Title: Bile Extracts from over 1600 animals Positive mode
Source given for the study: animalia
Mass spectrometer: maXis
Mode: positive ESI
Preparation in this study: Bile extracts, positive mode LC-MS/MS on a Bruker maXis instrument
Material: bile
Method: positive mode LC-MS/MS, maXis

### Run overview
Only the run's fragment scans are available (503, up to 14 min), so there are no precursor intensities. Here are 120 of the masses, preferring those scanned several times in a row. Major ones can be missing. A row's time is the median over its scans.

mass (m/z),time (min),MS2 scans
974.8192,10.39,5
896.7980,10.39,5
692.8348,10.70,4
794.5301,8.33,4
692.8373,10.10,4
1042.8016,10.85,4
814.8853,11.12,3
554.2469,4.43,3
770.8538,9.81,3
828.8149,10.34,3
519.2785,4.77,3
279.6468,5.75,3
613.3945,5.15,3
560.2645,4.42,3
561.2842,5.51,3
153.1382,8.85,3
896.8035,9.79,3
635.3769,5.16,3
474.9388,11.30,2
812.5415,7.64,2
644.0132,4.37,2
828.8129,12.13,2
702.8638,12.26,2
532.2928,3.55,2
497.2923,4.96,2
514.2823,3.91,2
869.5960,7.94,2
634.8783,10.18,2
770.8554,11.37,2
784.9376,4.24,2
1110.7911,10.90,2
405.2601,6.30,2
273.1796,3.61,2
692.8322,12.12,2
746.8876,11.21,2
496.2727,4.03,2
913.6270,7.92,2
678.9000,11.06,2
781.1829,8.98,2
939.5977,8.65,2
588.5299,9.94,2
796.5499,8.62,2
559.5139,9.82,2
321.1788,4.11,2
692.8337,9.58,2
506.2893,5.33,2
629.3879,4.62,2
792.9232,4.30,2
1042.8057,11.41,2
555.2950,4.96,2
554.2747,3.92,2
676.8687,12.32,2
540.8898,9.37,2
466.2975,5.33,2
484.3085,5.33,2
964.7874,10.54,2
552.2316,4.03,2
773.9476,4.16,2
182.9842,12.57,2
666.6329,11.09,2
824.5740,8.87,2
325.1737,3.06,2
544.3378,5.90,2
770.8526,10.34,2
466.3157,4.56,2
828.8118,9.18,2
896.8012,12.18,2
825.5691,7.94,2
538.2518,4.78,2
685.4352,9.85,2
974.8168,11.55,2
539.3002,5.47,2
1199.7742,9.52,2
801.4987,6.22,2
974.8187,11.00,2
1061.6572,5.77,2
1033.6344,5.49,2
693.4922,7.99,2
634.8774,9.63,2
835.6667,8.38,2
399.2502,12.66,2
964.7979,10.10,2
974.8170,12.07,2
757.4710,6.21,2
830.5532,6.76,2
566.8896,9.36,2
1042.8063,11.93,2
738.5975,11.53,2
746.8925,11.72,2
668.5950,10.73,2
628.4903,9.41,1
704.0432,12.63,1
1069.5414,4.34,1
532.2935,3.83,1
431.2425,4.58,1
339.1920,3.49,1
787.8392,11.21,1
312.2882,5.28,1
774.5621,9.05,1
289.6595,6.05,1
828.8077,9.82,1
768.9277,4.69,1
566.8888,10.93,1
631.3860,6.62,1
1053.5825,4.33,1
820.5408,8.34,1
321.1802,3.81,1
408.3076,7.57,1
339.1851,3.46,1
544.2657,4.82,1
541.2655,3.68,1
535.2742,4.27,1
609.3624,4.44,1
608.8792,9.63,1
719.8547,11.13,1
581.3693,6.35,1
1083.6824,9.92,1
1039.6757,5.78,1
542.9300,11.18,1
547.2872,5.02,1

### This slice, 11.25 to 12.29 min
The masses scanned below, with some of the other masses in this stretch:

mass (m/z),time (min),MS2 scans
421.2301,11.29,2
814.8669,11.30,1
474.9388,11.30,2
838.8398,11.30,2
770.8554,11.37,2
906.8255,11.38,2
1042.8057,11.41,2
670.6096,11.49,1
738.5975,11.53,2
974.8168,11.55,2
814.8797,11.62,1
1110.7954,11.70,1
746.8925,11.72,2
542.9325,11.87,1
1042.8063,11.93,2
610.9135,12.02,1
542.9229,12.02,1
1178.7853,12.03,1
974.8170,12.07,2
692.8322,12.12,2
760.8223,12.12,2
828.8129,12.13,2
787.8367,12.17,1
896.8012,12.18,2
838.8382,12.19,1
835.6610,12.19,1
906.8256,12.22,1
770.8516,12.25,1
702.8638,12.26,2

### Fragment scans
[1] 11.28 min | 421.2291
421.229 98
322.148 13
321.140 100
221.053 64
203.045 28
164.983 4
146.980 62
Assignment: The ion is C18H39NaO7P+. Confidence 1.00.
Peak assignments: 146.980 C2H5NaO4P+ | 421.229 precursor

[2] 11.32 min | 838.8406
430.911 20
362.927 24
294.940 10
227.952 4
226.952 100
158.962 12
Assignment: Likely salt cluster ion. Confidence 0.89.

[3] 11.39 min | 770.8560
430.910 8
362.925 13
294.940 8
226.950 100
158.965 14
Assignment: Likely salt cluster ion. A better scan would help confirm this. Confidence 0.84.

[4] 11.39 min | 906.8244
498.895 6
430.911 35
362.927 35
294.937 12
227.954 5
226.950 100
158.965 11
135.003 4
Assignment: Likely salt cluster ion. Confidence 0.90.

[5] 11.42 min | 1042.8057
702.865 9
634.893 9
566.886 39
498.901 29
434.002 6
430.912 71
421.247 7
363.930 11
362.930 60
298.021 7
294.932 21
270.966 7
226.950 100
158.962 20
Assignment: Likely salt cluster ion. Confidence 0.95.

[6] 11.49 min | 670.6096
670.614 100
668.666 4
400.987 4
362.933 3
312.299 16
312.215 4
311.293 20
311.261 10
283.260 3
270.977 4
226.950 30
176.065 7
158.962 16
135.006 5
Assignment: Tentative composition C44H80NO3+. A better scan would help confirm this.

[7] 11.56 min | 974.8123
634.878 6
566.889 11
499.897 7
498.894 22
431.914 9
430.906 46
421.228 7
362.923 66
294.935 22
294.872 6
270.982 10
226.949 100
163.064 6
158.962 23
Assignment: Likely salt cluster ion. Confidence 0.65.

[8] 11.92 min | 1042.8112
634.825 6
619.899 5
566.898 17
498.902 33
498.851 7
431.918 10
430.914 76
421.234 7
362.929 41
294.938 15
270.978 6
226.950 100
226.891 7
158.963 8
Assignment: Probably not a sample metabolite as such: salt cluster ion, C15H11O26F6Na14+. Confidence 0.94.

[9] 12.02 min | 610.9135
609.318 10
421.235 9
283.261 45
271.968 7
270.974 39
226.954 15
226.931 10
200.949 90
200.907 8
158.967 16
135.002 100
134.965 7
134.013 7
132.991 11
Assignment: Likely inorganic or metal-containing ion. A better scan would help confirm this. Confidence 0.74.

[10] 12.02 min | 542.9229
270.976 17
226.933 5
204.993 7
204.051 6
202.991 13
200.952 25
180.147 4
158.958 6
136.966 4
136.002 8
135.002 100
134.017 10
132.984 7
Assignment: Likely inorganic or metal-containing ion. A better scan would help confirm this. Confidence 0.70.

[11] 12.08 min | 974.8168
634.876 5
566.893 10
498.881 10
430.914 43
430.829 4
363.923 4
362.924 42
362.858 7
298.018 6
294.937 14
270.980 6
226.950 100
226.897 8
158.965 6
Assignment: Likely salt cluster ion. Confidence 0.65.

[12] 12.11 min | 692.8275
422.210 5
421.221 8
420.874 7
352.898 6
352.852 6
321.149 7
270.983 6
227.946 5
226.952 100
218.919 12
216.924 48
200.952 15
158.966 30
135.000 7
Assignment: Likely inorganic or metal-containing ion. Confidence 0.80.

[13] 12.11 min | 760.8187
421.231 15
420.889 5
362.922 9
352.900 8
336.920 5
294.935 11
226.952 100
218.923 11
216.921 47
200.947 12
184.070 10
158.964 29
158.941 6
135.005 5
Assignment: Probably not a sample metabolite as such: salt cluster ion, C10H10O20ClNa12+. Confidence 0.61.

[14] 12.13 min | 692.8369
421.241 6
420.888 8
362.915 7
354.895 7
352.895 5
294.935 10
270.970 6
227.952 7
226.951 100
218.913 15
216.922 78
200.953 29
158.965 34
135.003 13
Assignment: Likely inorganic or metal-containing ion. Confidence 0.80.

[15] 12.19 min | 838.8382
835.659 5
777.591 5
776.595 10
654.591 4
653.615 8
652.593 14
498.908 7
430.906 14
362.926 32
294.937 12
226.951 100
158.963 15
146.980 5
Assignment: Likely salt cluster ion. Confidence 0.89.

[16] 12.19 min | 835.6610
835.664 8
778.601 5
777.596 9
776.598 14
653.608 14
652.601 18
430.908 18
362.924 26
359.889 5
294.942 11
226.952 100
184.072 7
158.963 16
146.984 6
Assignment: Tentative composition C47H93N2NaO6P+. A better scan would help confirm this. Some main peaks are unassigned, so the spectrum may be mixed.

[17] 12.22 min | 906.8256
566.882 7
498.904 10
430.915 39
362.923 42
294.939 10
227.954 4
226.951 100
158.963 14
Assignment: Likely salt cluster ion. Confidence 0.90.

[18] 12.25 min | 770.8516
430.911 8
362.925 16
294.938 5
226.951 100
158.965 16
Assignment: Likely salt cluster ion. Confidence 0.90.

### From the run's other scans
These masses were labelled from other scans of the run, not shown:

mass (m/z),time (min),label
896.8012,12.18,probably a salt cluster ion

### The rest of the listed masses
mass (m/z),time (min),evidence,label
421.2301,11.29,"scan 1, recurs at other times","C18H39NaO7P+ (perhaps background, or a peak's tail)"
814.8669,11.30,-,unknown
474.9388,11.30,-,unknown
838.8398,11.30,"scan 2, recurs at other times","probably a salt cluster ion (perhaps background, or a peak's tail)"
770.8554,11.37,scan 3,probably a salt cluster ion
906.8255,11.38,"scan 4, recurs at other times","probably a salt cluster ion (perhaps background, or a peak's tail)"
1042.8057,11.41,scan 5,probably a salt cluster ion
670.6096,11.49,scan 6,tentatively C44H80NO3+
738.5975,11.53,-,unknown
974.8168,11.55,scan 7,probably a salt cluster ion
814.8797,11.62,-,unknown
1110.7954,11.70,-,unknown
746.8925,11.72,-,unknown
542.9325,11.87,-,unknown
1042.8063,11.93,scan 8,probably a salt cluster ion
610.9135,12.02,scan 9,probably an inorganic or metal-containing ion
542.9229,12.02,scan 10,probably an inorganic or metal-containing ion
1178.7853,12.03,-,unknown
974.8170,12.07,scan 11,probably a salt cluster ion
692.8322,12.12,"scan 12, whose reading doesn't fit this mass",unknown
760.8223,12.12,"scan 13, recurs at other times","probably a salt cluster ion (perhaps background, or a peak's tail)"
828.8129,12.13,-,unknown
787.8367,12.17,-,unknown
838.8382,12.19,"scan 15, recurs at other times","probably a salt cluster ion (perhaps background, or a peak's tail)"
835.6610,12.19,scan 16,tentatively C47H93N2NaO6P+ (the spectrum may be mixed)
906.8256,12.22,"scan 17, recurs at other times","probably a salt cluster ion (perhaps background, or a peak's tail)"
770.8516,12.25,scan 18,probably a salt cluster ion
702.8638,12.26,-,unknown